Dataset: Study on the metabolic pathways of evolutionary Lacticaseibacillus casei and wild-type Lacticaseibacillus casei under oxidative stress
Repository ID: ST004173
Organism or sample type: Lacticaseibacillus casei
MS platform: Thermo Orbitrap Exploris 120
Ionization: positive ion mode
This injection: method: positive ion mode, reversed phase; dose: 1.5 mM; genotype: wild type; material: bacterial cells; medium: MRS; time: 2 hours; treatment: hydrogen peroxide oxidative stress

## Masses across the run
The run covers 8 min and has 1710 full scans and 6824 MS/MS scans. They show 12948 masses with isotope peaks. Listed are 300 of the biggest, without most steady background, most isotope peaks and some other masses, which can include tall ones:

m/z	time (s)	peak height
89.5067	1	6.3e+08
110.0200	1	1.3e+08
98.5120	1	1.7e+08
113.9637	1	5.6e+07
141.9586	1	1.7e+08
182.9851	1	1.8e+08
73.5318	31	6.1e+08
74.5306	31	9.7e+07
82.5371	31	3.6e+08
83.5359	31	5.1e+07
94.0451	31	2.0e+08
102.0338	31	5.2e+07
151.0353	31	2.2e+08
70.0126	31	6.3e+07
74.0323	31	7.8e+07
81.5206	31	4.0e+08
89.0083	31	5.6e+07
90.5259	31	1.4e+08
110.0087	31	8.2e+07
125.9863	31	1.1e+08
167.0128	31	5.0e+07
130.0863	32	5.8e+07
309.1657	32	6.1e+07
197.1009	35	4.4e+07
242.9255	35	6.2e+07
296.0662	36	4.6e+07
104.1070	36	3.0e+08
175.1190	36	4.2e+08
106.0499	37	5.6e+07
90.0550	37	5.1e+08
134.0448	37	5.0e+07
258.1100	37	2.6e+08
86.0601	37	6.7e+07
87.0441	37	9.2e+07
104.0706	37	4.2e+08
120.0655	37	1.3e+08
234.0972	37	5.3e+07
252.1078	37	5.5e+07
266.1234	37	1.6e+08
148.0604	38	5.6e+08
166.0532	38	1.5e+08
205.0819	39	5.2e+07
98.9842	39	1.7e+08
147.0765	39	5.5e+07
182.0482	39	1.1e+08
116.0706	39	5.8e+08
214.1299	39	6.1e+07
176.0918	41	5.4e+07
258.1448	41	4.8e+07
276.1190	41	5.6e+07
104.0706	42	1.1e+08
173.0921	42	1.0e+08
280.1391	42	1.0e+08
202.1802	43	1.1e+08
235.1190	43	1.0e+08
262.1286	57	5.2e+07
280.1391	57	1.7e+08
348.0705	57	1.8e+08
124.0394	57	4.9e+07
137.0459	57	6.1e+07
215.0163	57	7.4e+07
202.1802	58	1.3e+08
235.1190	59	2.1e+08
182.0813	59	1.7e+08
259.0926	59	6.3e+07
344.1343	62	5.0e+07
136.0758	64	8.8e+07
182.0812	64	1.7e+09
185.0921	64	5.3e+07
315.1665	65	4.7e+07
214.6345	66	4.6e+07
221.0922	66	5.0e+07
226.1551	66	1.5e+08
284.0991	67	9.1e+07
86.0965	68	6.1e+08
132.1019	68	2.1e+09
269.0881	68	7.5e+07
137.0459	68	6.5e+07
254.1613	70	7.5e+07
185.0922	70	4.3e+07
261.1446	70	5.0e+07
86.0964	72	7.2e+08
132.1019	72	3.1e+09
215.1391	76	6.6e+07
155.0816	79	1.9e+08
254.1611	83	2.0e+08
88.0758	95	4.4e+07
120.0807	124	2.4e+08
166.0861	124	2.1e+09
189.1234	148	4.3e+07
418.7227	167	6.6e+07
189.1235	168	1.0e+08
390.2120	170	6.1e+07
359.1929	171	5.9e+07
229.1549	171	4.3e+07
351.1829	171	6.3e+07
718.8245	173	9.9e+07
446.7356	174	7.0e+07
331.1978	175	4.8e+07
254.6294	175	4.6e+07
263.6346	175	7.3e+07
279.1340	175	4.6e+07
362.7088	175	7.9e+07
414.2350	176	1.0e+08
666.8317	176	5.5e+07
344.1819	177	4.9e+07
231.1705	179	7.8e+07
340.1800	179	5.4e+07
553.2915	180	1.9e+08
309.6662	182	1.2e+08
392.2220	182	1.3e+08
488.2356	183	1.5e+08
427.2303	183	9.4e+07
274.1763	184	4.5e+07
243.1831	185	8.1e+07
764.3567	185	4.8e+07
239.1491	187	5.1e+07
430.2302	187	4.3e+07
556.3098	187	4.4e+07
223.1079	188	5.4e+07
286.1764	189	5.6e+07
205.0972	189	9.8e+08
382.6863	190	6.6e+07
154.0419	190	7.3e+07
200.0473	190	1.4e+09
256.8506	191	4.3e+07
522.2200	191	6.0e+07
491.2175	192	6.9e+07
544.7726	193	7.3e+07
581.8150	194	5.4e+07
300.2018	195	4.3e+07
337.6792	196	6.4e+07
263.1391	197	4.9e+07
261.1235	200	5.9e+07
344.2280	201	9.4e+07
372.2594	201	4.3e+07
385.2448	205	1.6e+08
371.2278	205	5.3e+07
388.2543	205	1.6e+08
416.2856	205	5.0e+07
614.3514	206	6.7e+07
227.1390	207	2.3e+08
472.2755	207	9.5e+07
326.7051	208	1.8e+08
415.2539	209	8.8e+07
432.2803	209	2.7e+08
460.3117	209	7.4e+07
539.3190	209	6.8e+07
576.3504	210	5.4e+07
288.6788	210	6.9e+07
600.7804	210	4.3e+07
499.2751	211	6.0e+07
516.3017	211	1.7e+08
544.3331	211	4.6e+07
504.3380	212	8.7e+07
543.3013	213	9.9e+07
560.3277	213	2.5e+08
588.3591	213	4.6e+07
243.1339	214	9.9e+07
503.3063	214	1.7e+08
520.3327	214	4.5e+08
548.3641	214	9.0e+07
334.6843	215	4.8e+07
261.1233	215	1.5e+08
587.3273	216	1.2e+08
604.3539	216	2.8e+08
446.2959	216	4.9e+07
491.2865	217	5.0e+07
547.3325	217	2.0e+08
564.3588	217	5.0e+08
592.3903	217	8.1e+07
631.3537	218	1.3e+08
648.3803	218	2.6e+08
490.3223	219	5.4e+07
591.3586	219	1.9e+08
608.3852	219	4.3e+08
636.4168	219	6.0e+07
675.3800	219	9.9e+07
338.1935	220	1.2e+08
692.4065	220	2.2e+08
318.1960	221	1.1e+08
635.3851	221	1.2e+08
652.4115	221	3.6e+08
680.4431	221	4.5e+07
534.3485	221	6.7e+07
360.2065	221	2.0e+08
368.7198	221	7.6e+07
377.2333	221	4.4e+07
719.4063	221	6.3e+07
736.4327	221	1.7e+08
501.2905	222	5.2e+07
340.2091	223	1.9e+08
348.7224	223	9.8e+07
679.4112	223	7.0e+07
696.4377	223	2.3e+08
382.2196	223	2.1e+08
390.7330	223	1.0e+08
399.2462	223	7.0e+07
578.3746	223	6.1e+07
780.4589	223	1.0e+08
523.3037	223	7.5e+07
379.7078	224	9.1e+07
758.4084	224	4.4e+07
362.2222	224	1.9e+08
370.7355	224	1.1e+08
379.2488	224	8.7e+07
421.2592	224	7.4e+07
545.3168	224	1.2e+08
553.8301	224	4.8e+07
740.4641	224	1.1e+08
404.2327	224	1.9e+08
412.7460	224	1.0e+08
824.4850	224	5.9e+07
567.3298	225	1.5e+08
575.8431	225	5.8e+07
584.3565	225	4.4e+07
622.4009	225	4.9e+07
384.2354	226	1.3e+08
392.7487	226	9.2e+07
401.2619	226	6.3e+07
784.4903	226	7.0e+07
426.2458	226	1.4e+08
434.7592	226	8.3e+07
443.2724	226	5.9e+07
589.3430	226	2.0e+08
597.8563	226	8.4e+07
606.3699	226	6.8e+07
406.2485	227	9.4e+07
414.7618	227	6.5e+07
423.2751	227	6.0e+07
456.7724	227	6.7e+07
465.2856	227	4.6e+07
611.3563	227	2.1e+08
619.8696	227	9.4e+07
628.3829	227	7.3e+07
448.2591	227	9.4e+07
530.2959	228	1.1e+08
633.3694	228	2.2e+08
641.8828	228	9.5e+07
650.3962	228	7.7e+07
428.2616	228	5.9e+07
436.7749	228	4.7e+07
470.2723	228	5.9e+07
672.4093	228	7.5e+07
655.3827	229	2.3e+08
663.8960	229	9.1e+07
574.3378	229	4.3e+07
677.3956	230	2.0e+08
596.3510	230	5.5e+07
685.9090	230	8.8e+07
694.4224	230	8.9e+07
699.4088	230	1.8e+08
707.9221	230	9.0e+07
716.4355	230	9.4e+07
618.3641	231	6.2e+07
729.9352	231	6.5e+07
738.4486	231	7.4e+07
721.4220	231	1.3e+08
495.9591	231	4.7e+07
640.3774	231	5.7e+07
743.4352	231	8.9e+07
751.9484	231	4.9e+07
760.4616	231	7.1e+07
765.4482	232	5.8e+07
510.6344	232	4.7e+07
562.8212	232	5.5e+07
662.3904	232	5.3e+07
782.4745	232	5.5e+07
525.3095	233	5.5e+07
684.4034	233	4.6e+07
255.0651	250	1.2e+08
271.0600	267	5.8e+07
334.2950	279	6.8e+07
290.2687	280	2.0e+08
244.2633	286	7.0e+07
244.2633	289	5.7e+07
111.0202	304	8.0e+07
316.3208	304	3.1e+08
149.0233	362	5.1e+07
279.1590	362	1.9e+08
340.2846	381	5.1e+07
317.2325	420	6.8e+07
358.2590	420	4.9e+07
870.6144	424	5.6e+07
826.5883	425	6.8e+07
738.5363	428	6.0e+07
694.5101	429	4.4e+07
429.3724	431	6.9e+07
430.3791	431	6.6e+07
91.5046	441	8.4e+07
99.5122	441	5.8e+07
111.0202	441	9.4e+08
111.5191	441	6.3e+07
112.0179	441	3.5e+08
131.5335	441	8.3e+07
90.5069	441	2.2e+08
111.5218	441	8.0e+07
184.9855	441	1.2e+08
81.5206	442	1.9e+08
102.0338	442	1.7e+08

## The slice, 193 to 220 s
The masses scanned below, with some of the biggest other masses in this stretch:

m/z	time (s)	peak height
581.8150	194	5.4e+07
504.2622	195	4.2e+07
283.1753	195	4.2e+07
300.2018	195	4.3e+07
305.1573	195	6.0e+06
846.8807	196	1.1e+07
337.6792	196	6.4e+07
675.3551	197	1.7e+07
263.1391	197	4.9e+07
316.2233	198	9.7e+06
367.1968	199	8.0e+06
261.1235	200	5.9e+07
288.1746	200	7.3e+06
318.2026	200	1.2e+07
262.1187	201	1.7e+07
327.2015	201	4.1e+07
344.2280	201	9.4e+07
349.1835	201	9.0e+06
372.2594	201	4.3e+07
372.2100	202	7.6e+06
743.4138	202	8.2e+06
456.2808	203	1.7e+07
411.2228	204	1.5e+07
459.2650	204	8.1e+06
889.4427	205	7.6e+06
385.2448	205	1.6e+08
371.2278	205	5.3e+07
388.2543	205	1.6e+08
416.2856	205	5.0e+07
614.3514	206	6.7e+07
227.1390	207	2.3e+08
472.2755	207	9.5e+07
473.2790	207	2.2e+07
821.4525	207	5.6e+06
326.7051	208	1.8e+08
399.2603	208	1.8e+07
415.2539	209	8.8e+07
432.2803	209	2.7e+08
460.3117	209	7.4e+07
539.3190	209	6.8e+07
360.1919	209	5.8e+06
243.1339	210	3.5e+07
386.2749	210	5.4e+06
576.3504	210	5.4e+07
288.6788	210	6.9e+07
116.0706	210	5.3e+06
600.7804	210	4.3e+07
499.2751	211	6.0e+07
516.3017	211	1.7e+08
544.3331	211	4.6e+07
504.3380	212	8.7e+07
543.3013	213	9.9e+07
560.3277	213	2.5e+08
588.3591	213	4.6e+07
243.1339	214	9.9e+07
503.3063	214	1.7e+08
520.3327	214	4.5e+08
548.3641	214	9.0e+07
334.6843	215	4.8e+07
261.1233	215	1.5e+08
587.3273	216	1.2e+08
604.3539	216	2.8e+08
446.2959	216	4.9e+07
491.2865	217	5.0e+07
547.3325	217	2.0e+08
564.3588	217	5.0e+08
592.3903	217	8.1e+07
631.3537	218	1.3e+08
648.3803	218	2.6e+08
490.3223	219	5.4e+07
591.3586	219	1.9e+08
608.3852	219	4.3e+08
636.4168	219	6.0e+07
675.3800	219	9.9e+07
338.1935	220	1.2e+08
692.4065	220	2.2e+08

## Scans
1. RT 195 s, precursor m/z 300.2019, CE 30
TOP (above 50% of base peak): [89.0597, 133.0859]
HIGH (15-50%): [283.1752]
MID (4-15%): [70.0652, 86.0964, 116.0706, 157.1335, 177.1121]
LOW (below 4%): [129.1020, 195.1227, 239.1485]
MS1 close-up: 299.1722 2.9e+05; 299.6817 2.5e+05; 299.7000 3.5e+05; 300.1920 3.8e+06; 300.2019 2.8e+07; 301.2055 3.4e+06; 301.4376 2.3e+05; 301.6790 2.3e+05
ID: C12H26O7, seen as [M+NH4]+; assigned to Hexaethylene glycol, OCCOCCOCCOCCOCCOCCO. Class: Organooxygen compounds.
Assigned peaks: 89.0597 C4H9O2+ from *CCOCCO; 133.0859 C6H13O3+ from *CCOCCOCCO; 283.1752 C12H27O7+ (NH3 lost)
Ranked candidates for C12H26O7 [M+NH4]+: Hexaethylene glycol, OCCOCCOCCOCCOCCOCCO, p=0.97; not listed, p=0.03

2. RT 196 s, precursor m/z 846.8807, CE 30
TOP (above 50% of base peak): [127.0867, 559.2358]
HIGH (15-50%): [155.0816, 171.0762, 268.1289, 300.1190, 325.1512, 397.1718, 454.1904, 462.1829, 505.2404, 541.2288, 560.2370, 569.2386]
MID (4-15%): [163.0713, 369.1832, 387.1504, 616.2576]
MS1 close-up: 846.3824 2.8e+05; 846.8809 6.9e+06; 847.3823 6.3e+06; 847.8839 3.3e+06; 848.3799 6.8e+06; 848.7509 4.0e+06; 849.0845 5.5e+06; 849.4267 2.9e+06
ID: By mass alone: 171.0762 C7H11N2O3+, 155.0816 C7H11N2O2+, 127.0867 C6H11N2O+.

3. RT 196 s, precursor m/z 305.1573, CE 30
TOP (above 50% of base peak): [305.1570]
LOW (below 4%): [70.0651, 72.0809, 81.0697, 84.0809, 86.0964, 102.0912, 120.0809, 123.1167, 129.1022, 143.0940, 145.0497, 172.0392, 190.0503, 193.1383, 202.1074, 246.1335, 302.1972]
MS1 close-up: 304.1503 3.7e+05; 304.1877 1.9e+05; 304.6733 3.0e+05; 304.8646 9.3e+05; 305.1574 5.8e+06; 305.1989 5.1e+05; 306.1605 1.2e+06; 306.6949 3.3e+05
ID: Comes out with scan 1, and together they fit one molecule, C12H26O7, as [M+NH4]+ there and [M+Na]+ here. Going by this scan only: By mass alone: 129.1022 C6H13N2O+, 123.1167 C9H15+, 120.0809 C8H10N+, 102.0912 C5H12NO+, 86.0964 C5H12N+, 84.0809 C5H10N+, 81.0697 C6H9+, 72.0809 C4H10N+, 70.0651 C4H8N+. Commonly read as 120.0809 (phenylalanine immonium), 86.0964 (leucine or isoleucine immonium), 84.0809 (lysine or pipecolate immonium), though other structures fit.

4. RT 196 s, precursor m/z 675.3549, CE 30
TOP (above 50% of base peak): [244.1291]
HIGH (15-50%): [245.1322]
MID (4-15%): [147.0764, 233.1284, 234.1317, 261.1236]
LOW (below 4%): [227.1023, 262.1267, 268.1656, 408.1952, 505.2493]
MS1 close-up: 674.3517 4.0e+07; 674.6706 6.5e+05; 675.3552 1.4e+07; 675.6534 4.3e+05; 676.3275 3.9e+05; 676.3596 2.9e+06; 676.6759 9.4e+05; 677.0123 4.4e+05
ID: C32H48N7O9+; most likely C32H47N7O9 as [M+H]+. No structure assigned. The selected precursor is its M+1 isotope peak.

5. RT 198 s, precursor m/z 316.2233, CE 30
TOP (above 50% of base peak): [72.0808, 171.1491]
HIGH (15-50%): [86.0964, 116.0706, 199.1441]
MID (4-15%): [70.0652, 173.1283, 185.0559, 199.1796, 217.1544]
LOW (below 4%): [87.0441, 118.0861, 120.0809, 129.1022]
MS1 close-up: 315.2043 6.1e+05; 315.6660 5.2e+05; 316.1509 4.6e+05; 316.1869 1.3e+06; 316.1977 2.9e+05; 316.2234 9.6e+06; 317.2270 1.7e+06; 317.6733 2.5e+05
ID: [M+H]+ of C15H29N3O4; probably CC(C)C(N)C(=O)NC(C(=O)NC(C(=O)O)C(C)C)C(C)C or a near isomer. Class: Polypeptides.
Assigned peaks: 70.0652 C4H8N+; 72.0808 C4H10N+; 86.0964 C5H12N+; 116.0706 C5H10NO2+; 171.1491 C9H19N2O+ (C6H11NO3 lost); 173.1283 C8H17N2O2+ (C7H13NO2 lost); 199.1441 C10H19N2O2+ (C5H11NO2 lost); 199.1796 C11H23N2O+ (C4H7NO3 lost); 217.1544 C10H21N2O3+ (C5H9NO lost)

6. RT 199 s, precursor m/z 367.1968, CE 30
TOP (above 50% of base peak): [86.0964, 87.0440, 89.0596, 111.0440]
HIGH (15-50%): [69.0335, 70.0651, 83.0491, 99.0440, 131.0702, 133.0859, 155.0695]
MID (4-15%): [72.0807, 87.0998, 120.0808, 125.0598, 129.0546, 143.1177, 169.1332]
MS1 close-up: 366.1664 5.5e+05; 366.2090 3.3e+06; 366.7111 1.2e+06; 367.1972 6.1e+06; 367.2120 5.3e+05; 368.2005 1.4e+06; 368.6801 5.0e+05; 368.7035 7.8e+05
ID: By mass alone: 169.1332 C9H17N2O+, 143.1177 C7H15N2O+, 133.0859 C6H13O3+, 131.0702 C6H11O3+, 129.0546 C6H9O3+, 125.0598 C7H9O2+, 120.0808 C8H10N+, 111.0440 C6H7O2+, 99.0440 C5H7O2+, 89.0596 C4H9O2+, 87.0440 C4H7O2+, 86.0964 C5H12N+, 83.0491 C5H7O+, 72.0807 C4H10N+, 70.0651 C4H8N+, 69.0335 C4H5O+. Commonly read as 133.0859 (polyethylene glycol unit), 89.0596 (polyethylene glycol unit), 86.0964 (leucine or isoleucine immonium), though other structures fit.

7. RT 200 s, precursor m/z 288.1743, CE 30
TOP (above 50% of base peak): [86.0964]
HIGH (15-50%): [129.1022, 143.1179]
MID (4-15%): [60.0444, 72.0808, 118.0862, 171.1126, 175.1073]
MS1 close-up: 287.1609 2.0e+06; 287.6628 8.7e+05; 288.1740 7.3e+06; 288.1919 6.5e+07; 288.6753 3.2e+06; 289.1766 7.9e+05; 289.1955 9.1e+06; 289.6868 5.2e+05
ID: Ranked ion formulas (unconfirmed): C13H26N3O2S+, score 0.78; C21H22N+, score 0.11. Top candidate: [M+H]+ of C13H25N3O2S. If C13H26N3O2S+: fragments: 171.1126 C8H15N2O2+, 143.1179 C7H15N2O+, 129.1022 C6H13N2O+, 118.0862 C5H12NO2+, 86.0964 C5H12N+, 72.0808 C4H10N+, 60.0444 C2H6NO+. The spectrum may be mixed.

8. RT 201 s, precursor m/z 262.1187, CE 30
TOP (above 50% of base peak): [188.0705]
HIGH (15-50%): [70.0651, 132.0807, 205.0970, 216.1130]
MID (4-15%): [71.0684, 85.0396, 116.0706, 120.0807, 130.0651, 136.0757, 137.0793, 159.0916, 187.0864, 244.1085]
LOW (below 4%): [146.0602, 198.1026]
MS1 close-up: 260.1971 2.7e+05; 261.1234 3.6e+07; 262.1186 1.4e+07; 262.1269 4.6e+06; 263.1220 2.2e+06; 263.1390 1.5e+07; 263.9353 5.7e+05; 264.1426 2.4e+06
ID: [M+H]+ of C13H15N3O3; a weak lead is Glycyl-tryptophan, NCC(=O)NC(Cc1c[nH]c2ccccc12)C(=O)O or something close to it. Class: Carboxylic acids and derivatives.
Assigned peaks: 70.0651 C4H8N+ (C9H8N2O3 lost); 85.0396 C3H5N2O+ (C10H11NO2 lost); 116.0706 C5H10NO2+ (C8H6N2O lost); 120.0807 C8H10N+ (C5H6N2O3 lost); 130.0651 C9H8N+ (C4H8N2O3 lost); 132.0807 C9H10N+ (C4H6N2O3 lost); 136.0757 C8H10NO+ (C5H6N2O2 lost); 159.0916 C10H11N2+ (C3H5NO3 lost); 187.0864 C11H11N2O+ (C2H5NO2 lost); 188.0705 C11H10NO2+ (C2H6N2O lost); 205.0970 C11H13N2O2+ (C2H3NO lost); 216.1130 C12H14N3O+ (CH2O2 lost); 244.1085 C13H14N3O2+ (H2O lost)

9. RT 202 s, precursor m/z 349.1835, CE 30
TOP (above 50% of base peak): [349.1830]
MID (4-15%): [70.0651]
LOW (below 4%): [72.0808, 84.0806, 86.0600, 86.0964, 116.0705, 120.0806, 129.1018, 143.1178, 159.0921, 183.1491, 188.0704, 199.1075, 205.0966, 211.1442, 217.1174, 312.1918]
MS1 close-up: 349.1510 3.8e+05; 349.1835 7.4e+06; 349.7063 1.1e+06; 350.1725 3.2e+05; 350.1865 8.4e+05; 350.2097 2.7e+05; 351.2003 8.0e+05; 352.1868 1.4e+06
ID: By mass alone: 143.1178 C7H15N2O+, 129.1018 C6H13N2O+, 120.0806 C8H10N+, 116.0705 C5H10NO2+, 86.0964 C5H12N+, 86.0600 C4H8NO+, 84.0806 C5H10N+, 72.0808 C4H10N+, 70.0651 C4H8N+. Commonly read as 86.0964 (leucine or isoleucine immonium), 70.0651 (proline immonium), though other structures fit.

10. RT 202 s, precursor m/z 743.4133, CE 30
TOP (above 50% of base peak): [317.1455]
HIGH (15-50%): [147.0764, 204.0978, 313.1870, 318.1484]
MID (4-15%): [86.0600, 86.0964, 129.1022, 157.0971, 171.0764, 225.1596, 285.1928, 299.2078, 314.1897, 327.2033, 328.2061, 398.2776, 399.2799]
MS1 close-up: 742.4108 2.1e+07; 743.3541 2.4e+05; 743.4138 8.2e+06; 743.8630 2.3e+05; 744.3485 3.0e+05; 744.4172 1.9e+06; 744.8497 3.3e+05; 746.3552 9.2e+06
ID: Ion formula probably C32H56N9O11+. The selected precursor is its M+1 isotope peak.

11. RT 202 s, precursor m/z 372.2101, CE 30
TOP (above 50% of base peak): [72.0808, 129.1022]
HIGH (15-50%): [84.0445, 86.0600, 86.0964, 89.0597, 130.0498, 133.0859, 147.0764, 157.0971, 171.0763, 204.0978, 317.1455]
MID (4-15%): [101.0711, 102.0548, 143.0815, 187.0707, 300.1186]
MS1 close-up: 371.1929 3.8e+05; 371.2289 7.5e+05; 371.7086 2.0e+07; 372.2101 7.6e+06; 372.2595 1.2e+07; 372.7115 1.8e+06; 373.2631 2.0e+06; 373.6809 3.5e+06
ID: By mass alone: 171.0763 C7H11N2O3+, 157.0971 C7H13N2O2+, 147.0764 C5H11N2O3+, 143.0815 C6H11N2O2+, 133.0859 C6H13O3+, 130.0498 C5H8NO3+, 129.1022 C6H13N2O+, 102.0548 C4H8NO2+, 101.0711 C4H9N2O+, 89.0597 C4H9O2+, 86.0964 C5H12N+, 86.0600 C4H8NO+, 84.0445 C4H6NO+, 72.0808 C4H10N+. Commonly read as 133.0859 (polyethylene glycol unit), 89.0597 (polyethylene glycol unit), 86.0964 (leucine or isoleucine immonium), though other structures fit. The spectrum may be mixed.

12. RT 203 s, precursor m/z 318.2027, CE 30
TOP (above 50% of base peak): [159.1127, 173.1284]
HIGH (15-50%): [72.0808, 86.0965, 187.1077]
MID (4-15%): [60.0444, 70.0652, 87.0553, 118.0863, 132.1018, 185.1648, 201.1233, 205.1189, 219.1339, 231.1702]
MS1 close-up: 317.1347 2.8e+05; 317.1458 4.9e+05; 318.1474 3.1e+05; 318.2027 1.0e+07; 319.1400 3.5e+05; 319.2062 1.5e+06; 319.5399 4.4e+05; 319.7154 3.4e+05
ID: C14H28N3O5+; most likely C14H27N3O5 as [M+H]+. No structure assigned. Class: Carboxylic acids and derivatives.
Assigned peaks: 60.0444 C2H6NO+; 70.0652 C4H8N+; 72.0808 C4H10N+; 86.0965 C5H12N+; 87.0553 C3H7N2O+; 118.0863 C5H12NO2+; 132.1018 C6H14NO2+ (C8H14N2O3 lost); 159.1127 C7H15N2O2+ (C7H13NO3 lost); 173.1284 C8H17N2O2+ (C6H11NO3 lost); 185.1648 C10H21N2O+ (C4H7NO4 lost); 187.1077 C8H15N2O3+ (C6H13NO2 lost); 201.1233 C9H17N2O3+ (C5H11NO2 lost); 205.1189 C8H17N2O4+ (C6H11NO lost); 219.1339 C9H19N2O4+ (C5H9NO lost); 231.1702 C11H23N2O3+ (C3H5NO2 lost)
Ranked candidates for C14H27N3O5 [M+H]+: Ser-Val-Ile, CCC(C)C(NC(=O)C(NC(=O)C(N)CO)C(C)C)C(=O)O, p=0.20; Ser-Val-Leu, CC(C)CC(NC(=O)C(NC(=O)C(N)CO)C(C)C)C(=O)O, p=0.15; Ser-Leu-Val, CC(C)CC(NC(=O)C(N)CO)C(=O)NC(C(=O)O)C(C)C, p=0.07; not listed, p=0.58

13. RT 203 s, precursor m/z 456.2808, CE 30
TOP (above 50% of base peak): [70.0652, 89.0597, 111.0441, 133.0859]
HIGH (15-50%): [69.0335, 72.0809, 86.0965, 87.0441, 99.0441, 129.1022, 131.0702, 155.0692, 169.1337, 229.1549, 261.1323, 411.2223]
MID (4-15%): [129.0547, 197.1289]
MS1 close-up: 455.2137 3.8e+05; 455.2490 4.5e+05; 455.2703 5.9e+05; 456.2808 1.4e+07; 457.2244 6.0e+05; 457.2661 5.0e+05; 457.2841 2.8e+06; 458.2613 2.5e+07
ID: Ion formula probably C20H42NO10+. Another ion of the same compound would help confirm this.
Assigned peaks: 69.0335 C4H5O+; 70.0652 C4H8N+; 72.0809 C4H10N+; 86.0965 C5H12N+; 87.0441 C4H7O2+; 89.0597 C4H9O2+; 99.0441 C5H7O2+; 111.0441 C6H7O2+; 129.0547 C6H9O3+; 131.0702 C6H11O3+; 133.0859 C6H13O3+; 411.2223 C18H35O10+ (C2H7N lost)

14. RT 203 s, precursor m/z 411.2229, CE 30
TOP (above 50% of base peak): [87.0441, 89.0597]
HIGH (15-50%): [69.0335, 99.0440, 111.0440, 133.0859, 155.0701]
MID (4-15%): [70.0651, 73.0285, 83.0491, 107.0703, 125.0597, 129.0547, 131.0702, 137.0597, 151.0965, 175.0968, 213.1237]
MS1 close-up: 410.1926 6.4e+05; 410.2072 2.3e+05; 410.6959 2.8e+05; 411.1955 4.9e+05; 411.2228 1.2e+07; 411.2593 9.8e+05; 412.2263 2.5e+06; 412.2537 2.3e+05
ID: Comes out with scan 13, which has this ion among its fragments, so it may be a piece formed before the scan. Going by this scan only: C18H35O10+; most likely C18H34O10 as [M+H]+. No structure assigned.
Assigned peaks: 69.0335 C4H5O+; 73.0285 C3H5O2+; 83.0491 C5H7O+; 87.0441 C4H7O2+; 89.0597 C4H9O2+; 99.0440 C5H7O2+; 107.0703 C4H11O3+; 111.0440 C6H7O2+; 125.0597 C7H9O2+; 129.0547 C6H9O3+; 131.0702 C6H11O3+; 133.0859 C6H13O3+; 137.0597 C8H9O2+; 151.0965 C6H15O4+; 155.0701 C8H11O3+; 175.0968 C8H15O4+
Ranked candidates for C18H34O10 [M+H]+: OCCOCCOCCOC1COC2C(OCCOCCOCCO)COC12 (in silico), p=0.10; not listed, p=0.90

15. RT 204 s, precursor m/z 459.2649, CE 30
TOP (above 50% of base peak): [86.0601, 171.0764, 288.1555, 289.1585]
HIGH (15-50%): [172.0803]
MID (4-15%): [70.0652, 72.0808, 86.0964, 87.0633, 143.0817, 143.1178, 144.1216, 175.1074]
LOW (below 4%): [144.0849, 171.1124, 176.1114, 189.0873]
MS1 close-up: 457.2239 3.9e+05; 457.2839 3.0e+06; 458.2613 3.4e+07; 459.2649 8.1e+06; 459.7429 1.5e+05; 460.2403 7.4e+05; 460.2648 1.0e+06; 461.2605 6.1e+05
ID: C20H36N5O7+; most likely C20H35N5O7 as [M+H]+. No structure assigned. Class: Carboxylic acids and derivatives. The selected precursor is its M+1 isotope peak.

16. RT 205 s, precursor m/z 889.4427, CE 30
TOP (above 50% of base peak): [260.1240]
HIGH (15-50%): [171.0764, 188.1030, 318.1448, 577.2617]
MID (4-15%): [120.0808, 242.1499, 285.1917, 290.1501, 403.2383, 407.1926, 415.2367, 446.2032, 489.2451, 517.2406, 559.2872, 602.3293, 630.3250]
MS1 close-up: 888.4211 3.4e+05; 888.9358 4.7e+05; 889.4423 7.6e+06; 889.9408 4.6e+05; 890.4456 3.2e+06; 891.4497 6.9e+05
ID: By mass alone: 171.0764 C7H11N2O3+, 120.0808 C8H10N+.

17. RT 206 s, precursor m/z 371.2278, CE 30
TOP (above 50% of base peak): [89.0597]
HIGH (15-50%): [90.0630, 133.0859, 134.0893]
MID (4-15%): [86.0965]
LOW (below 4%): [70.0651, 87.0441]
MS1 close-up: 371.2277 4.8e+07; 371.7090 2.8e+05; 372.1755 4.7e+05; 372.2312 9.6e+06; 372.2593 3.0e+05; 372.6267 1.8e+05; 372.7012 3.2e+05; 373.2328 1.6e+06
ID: C16H34O9, seen as [M+H]+; assigned to Octaethylene glycol, OCCOCCOCCOCCOCCOCCOCCOCCO. Class: Organooxygen compounds.
Assigned peaks: 89.0597 C4H9O2+ from *CCOCCO; 133.0859 C6H13O3+ from *CCOCCOCCO
Ranked candidates for C16H34O9 [M+H]+: Octaethylene glycol, OCCOCCOCCOCCOCCOCCOCCOCCO, p=0.91; not listed, p=0.09

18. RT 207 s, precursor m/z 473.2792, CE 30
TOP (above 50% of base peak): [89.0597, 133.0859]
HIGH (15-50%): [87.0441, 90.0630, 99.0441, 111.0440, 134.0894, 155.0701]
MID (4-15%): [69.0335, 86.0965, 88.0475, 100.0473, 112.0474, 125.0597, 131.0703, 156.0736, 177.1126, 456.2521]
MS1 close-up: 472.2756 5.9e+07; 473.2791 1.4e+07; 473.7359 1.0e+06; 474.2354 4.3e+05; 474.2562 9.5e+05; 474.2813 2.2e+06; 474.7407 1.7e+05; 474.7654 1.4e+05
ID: C20H42NO11+; most likely C20H38O11 as [M+NH4]+. No structure assigned. The selected precursor is its M+1 isotope peak.

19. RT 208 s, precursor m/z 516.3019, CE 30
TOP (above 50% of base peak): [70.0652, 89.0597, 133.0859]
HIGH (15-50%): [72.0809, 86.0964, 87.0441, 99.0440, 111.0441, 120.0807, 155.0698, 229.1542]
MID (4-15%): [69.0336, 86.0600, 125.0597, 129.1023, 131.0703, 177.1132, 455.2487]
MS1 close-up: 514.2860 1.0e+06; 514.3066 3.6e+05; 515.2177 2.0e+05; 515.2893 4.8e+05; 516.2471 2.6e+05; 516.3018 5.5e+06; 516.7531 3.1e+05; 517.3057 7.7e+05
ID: Composition C22H46NO12+; not identified further. Another ion of the same compound would help confirm this.
Assigned peaks: 69.0336 C4H5O+; 87.0441 C4H7O2+; 89.0597 C4H9O2+; 99.0440 C5H7O2+; 111.0441 C6H7O2+; 125.0597 C7H9O2+; 131.0703 C6H11O3+; 133.0859 C6H13O3+; 155.0698 C8H11O3+; 455.2487 C20H39O11+ (C2H7NO lost)

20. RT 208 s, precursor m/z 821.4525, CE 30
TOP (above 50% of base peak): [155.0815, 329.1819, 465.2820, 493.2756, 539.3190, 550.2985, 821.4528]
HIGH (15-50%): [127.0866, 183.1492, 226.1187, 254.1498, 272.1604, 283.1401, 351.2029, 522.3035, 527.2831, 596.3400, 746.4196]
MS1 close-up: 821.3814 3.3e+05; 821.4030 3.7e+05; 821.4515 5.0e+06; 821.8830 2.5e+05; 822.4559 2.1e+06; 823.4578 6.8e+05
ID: Precursor loses C2H5NO2 to 746.4196. By mass alone: 155.0815 C7H11N2O2+, 127.0866 C6H11N2O+.

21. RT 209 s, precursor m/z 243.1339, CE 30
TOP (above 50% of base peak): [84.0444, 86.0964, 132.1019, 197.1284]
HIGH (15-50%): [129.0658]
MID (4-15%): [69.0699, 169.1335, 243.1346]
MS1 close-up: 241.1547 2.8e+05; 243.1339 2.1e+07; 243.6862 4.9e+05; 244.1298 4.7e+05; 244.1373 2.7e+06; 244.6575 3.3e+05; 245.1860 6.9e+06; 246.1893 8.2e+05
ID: Composition C11H19N2O4+; not identified further. Class: Carboxylic acids and derivatives.
Assigned peaks: 69.0699 C5H9+ (C6H10N2O4 lost); 84.0444 C4H6NO+ (C7H13NO3 lost); 86.0964 C5H12N+ (C6H7NO4 lost); 129.0658 C5H9N2O2+ (C6H10O2 lost); 132.1019 C6H14NO2+ (C5H5NO2 lost); 169.1335 C9H17N2O+ (C2H2O3 lost); 197.1284 C10H17N2O2+ (CH2O2 lost); 243.1346 precursor

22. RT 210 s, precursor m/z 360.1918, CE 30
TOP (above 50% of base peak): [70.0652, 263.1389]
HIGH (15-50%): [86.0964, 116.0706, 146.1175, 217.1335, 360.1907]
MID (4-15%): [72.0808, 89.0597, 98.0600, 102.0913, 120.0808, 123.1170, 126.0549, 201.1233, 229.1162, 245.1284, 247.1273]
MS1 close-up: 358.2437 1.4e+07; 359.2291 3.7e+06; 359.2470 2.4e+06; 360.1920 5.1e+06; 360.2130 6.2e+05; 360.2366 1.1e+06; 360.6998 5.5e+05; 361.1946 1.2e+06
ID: [M+H]+ of C19H25N3O4; a weak lead is Pro-Pro-Phe, O=C(O)C(Cc1ccccc1)NC(=O)C1CCCN1C(=O)C1CCCN1 or something close to it. Class: Polypeptides.
Assigned peaks: 70.0652 C4H8N+; 72.0808 C4H10N+; 86.0964 C5H12N+; 98.0600 C5H8NO+; 102.0913 C5H12NO+; 116.0706 C5H10NO2+; 120.0808 C8H10N+; 123.1170 C9H15+; 126.0549 C6H8NO2+; 146.1175 C7H16NO2+; 201.1233 C9H17N2O3+ (C10H9NO lost); 217.1335 C13H17N2O+ (C6H9NO3 lost); 245.1284 C14H17N2O2+ (C5H9NO2 lost); 263.1389 C14H19N2O3+ (C5H7NO lost); 360.1907 precursor

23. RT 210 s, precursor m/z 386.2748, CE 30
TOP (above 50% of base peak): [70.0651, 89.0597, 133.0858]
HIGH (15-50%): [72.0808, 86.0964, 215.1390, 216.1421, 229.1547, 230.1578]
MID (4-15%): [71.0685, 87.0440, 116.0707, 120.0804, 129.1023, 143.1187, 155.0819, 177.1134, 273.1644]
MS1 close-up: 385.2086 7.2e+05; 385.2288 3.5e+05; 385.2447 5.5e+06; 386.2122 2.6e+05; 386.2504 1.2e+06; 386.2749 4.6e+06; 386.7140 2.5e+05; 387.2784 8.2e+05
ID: Ion formula probably C17H40NO8+. This spectrum alone may not be enough to confirm it.
Assigned peaks: 87.0440 C4H7O2+; 89.0597 C4H9O2+; 133.0858 C6H13O3+

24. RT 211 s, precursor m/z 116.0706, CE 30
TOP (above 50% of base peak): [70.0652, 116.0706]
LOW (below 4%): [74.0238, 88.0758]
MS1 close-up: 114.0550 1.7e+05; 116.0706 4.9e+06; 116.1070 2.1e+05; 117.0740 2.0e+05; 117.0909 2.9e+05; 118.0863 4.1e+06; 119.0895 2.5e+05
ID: Composition C5H10NO2+; not identified further. Class: Carboxylic acids and derivatives. Possibly formed in the source.
Assigned peaks: 70.0652 C4H8N+ (CH2O2 lost); 116.0706 precursor

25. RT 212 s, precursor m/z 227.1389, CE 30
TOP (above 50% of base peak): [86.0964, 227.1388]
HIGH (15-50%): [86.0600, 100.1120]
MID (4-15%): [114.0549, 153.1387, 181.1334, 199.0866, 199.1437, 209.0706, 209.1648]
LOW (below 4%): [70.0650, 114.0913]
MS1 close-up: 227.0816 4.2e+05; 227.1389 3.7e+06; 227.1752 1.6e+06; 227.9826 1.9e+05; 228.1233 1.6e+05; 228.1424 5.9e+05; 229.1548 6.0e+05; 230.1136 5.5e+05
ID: C11H19N2O3+; most likely C11H18N2O3 as [M+H]+. No structure assigned. Class: Carboxylic acids and derivatives.
Assigned peaks: 70.0650 C4H8N+ (C7H11NO3 lost); 86.0600 C4H8NO+ (C7H11NO2 lost); 86.0964 C5H12N+ (C6H7NO3 lost); 100.1120 C6H14N+ (C5H5NO3 lost); 114.0549 C5H8NO2+ (C6H11NO lost); 153.1387 C9H17N2+ (C2H2O3 lost); 181.1334 C10H17N2O+ (CH2O2 lost); 199.1437 C10H19N2O2+ (CO lost); 227.1388 precursor
Ranked candidates for C11H18N2O3 [M+H]+: cyclo(L-Leu-L-4-Hyp), CC(C)CC1NC(=O)C2CC(O)CN2C1=O, p=0.15; CC(C)CC1NC(=O)C2C(O)CCN2C1=O, p=0.11; CCC(C)C1NC(=O)C2CC(O)CN2C1=O, p=0.06; CCC(C)C1NC(=O)C2C(O)CCN2C1=O, p=0.04; CC(C)CC1N=C(O)C2CCC(O)N2C1=O, p=0.03; not listed, p=0.61

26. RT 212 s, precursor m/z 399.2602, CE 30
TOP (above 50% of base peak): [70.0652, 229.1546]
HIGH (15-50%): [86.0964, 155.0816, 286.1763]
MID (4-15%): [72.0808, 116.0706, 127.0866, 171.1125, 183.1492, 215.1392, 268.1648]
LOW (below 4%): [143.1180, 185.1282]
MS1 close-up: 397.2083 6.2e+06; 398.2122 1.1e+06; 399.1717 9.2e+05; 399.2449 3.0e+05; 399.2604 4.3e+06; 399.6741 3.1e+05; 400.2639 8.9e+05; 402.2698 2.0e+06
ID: Level 3: related to the [M+H]+ ion of diprotin A, CCC(C)C(N)C(=O)N1CCCC1C(=O)NC(C(=O)O)C(C)CC, with +C2H3NO (+57.0215 Da). 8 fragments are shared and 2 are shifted. That gives C19H34N4O5 ([M+H]+). Treat the relationship as a lead only.
Assigned peaks: 70.0652 C4H8N+; 72.0808 C4H10N+; 86.0964 C5H12N+; 116.0706 C5H10NO2+; 127.0866 C6H11N2O+; 143.1180 C7H15N2O+; 155.0816 C7H11N2O2+; 183.1492 C10H19N2O+; 229.1546 C11H21N2O3+ (C8H14N2O2 lost); 268.1648 C13H22N3O3+ (C6H13NO2 lost); 286.1763 C13H24N3O4+ (C6H11NO lost)

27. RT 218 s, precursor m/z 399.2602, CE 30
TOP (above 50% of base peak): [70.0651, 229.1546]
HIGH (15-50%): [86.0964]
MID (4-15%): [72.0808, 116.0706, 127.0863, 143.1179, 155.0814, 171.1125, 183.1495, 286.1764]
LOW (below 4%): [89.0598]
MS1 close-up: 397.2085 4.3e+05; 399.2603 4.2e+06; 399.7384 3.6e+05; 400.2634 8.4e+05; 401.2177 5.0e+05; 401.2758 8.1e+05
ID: Level 3: related to the [M+H]+ ion of diprotin A, CCC(C)C(N)C(=O)N1CCCC1C(=O)NC(C(=O)O)C(C)CC, with +C2H3NO (+57.0215 Da). 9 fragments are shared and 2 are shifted. Likely C19H34N4O5, observed as [M+H]+. The link is tentative.
Assigned peaks: 70.0651 C4H8N+; 72.0808 C4H10N+; 86.0964 C5H12N+; 116.0706 C5H10NO2+; 127.0863 C6H11N2O+; 143.1179 C7H15N2O+; 155.0814 C7H11N2O2+; 183.1495 C10H19N2O+; 229.1546 C11H21N2O3+ (C8H14N2O2 lost); 286.1764 C13H24N3O4+ (C6H11NO lost)

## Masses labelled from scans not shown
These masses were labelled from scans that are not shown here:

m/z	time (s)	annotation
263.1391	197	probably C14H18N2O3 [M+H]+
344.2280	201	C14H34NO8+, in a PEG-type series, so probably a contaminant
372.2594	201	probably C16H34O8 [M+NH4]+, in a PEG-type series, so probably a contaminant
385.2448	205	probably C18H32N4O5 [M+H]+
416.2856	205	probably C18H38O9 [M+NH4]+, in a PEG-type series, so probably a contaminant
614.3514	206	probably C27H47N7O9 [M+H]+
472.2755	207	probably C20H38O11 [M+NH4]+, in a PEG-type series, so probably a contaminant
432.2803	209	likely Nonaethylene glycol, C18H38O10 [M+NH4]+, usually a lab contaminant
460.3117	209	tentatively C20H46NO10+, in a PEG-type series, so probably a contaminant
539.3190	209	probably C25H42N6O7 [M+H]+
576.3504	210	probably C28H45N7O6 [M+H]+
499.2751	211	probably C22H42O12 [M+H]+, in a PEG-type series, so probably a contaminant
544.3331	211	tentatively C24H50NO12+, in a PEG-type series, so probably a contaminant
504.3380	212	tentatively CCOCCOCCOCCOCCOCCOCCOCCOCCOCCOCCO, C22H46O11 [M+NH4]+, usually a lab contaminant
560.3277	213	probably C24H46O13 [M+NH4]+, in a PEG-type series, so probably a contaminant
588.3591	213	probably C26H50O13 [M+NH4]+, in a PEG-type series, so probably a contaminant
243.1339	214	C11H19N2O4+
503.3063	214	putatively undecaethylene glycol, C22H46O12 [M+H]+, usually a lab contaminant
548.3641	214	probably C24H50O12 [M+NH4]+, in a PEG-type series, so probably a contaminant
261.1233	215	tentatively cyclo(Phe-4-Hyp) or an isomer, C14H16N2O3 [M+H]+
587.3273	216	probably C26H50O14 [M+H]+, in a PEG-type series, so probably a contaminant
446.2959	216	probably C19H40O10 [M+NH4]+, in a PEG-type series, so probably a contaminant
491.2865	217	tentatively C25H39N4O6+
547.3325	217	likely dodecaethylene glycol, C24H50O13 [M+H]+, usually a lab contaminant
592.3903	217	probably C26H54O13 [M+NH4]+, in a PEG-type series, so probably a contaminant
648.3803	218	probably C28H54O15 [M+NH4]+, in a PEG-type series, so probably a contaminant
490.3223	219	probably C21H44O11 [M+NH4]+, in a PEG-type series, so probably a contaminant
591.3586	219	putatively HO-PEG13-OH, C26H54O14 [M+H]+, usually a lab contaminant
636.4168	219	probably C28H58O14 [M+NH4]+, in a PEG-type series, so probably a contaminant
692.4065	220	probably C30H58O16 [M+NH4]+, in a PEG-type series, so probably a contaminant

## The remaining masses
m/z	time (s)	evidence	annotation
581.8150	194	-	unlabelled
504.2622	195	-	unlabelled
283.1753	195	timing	probably [M+H]+ of the molecule that gives 300.2018 (Hexaethylene glycol), usually a lab contaminant
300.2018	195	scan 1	Hexaethylene glycol, C12H26O7 [M+NH4]+, usually a lab contaminant
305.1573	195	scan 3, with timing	probably [M+Na]+ of the molecule that gives 300.2018 (Hexaethylene glycol), usually a lab contaminant
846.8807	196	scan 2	unlabelled
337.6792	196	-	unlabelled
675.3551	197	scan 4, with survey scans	probably an isotope peak of 674.3519
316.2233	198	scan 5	likely CC(C)C(N)C(=O)NC(C(=O)NC(C(=O)O)C(C)C)C(C)C or an isomer, C15H29N3O4 [M+H]+
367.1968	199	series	likely a PEG-type polymer or detergent, one of a series 44.026 Da apart in neutral mass
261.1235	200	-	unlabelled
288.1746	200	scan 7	unlabelled
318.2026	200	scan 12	probably C14H27N3O5 [M+H]+
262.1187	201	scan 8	tentatively Glycyl-tryptophan or an isomer, C13H15N3O3 [M+H]+
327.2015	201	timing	probably [M+H]+ of the molecule that gives 344.2280 (C14H30O8), in a PEG-type series, so probably a contaminant
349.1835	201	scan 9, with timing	probably [M+Na]+ of the molecule that gives 344.2280 (C14H30O8), in a PEG-type series, so probably a contaminant
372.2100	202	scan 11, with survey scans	probably an isotope peak of 371.7085
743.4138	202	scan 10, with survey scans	probably an isotope peak of 742.4109
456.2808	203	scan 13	tentatively C20H42NO10+, in a PEG-type series, so probably a contaminant
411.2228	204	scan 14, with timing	C18H35O10+, probably an in-source fragment of the molecule that gives 456.2808 (tentatively C20H42NO10+), in a PEG-type series, so probably a contaminant
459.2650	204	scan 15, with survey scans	probably an isotope peak of 458.2613
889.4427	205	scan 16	unlabelled
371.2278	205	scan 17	Octaethylene glycol, C16H34O9 [M+H]+, usually a lab contaminant
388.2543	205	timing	probably [M+NH4]+ of the molecule that gives 371.2278 (Octaethylene glycol), usually a lab contaminant
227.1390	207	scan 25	probably C11H18N2O3 [M+H]+
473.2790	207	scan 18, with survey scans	probably an isotope peak of 472.2755
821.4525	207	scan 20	unlabelled
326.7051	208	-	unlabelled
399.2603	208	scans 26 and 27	probably C19H34N4O5 [M+H]+
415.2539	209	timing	probably [M+H]+ of the molecule that gives 432.2803 (likely Nonaethylene glycol), usually a lab contaminant
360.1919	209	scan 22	tentatively Pro-Pro-Phe or an isomer, C19H25N3O4 [M+H]+
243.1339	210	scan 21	C11H19N2O4+
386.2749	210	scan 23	tentatively C17H40NO8+
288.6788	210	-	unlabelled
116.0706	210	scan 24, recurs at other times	C5H10NO2+ (perhaps background, or a peak's tail)
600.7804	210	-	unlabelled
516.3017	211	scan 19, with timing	probably [M+NH4]+ of the molecule that gives 499.2751 (C22H42O12), in a PEG-type series, so probably a contaminant
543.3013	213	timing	probably [M+H]+ of the molecule that gives 560.3277 (C24H46O13), in a PEG-type series, so probably a contaminant
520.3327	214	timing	probably [M+NH4]+ of the molecule that gives 503.3063 (putatively undecaethylene glycol), usually a lab contaminant
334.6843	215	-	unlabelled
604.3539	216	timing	probably [M+NH4]+ of the molecule that gives 587.3273 (C26H50O14), in a PEG-type series, so probably a contaminant
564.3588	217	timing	probably [M+NH4]+ of the molecule that gives 547.3325 (likely dodecaethylene glycol), usually a lab contaminant
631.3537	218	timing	probably [M+H]+ of the molecule that gives 648.3803 (C28H54O15), in a PEG-type series, so probably a contaminant
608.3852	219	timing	probably [M+NH4]+ of the molecule that gives 591.3586 (putatively HO-PEG13-OH), usually a lab contaminant
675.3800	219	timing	probably [M+H]+ of the molecule that gives 692.4065 (C30H58O16), in a PEG-type series, so probably a contaminant
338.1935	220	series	likely a PEG-type polymer or detergent, one of a series 44.026 Da apart in neutral mass

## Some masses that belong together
- At 195 s, 3 masses probably come from one molecule, Hexaethylene glycol (C12H26O7), usually a lab contaminant: 300.2018 [M+NH4]+, 283.1753 [M+H]+ and 305.1573 [M+Na]+.
- At 201 s, 3 masses probably come from one molecule, C14H30O8, in a PEG-type series, so probably a contaminant: 344.2280 [M+NH4]+, 327.2015 [M+H]+ and 349.1835 [M+Na]+.
- At 205 s, 2 masses probably come from one molecule, Octaethylene glycol (C16H34O9), usually a lab contaminant: 371.2278 [M+H]+ and 388.2543 [M+NH4]+.
- At 209 s, 2 masses probably come from one molecule, likely Nonaethylene glycol (C18H38O10), usually a lab contaminant: 432.2803 [M+NH4]+ and 415.2539 [M+H]+.
- At 211 s, 2 masses probably come from one molecule, C22H42O12, in a PEG-type series, so probably a contaminant: 499.2751 [M+H]+ and 516.3017 [M+NH4]+.
- At 213 s, 2 masses probably come from one molecule, C24H46O13, in a PEG-type series, so probably a contaminant: 560.3277 [M+NH4]+ and 543.3013 [M+H]+.
- At 214 s, 2 masses probably come from one molecule, putatively undecaethylene glycol (C22H46O12), usually a lab contaminant: 503.3063 [M+H]+ and 520.3327 [M+NH4]+.
- At 216 s, 2 masses probably come from one molecule, C26H50O14, in a PEG-type series, so probably a contaminant: 587.3273 [M+H]+ and 604.3539 [M+NH4]+.
- At 217 s, 2 masses probably come from one molecule, likely dodecaethylene glycol (C24H50O13), usually a lab contaminant: 547.3325 [M+H]+ and 564.3588 [M+NH4]+.
- At 218 s, 2 masses probably come from one molecule, C28H54O15, in a PEG-type series, so probably a contaminant: 648.3803 [M+NH4]+ and 631.3537 [M+H]+.
- At 219 s, 2 masses probably come from one molecule, putatively HO-PEG13-OH (C26H54O14), usually a lab contaminant: 591.3586 [M+H]+ and 608.3852 [M+NH4]+.
- At 220 s, 2 masses probably come from one molecule, C30H58O16, in a PEG-type series, so probably a contaminant: 692.4065 [M+NH4]+ and 675.3800 [M+H]+.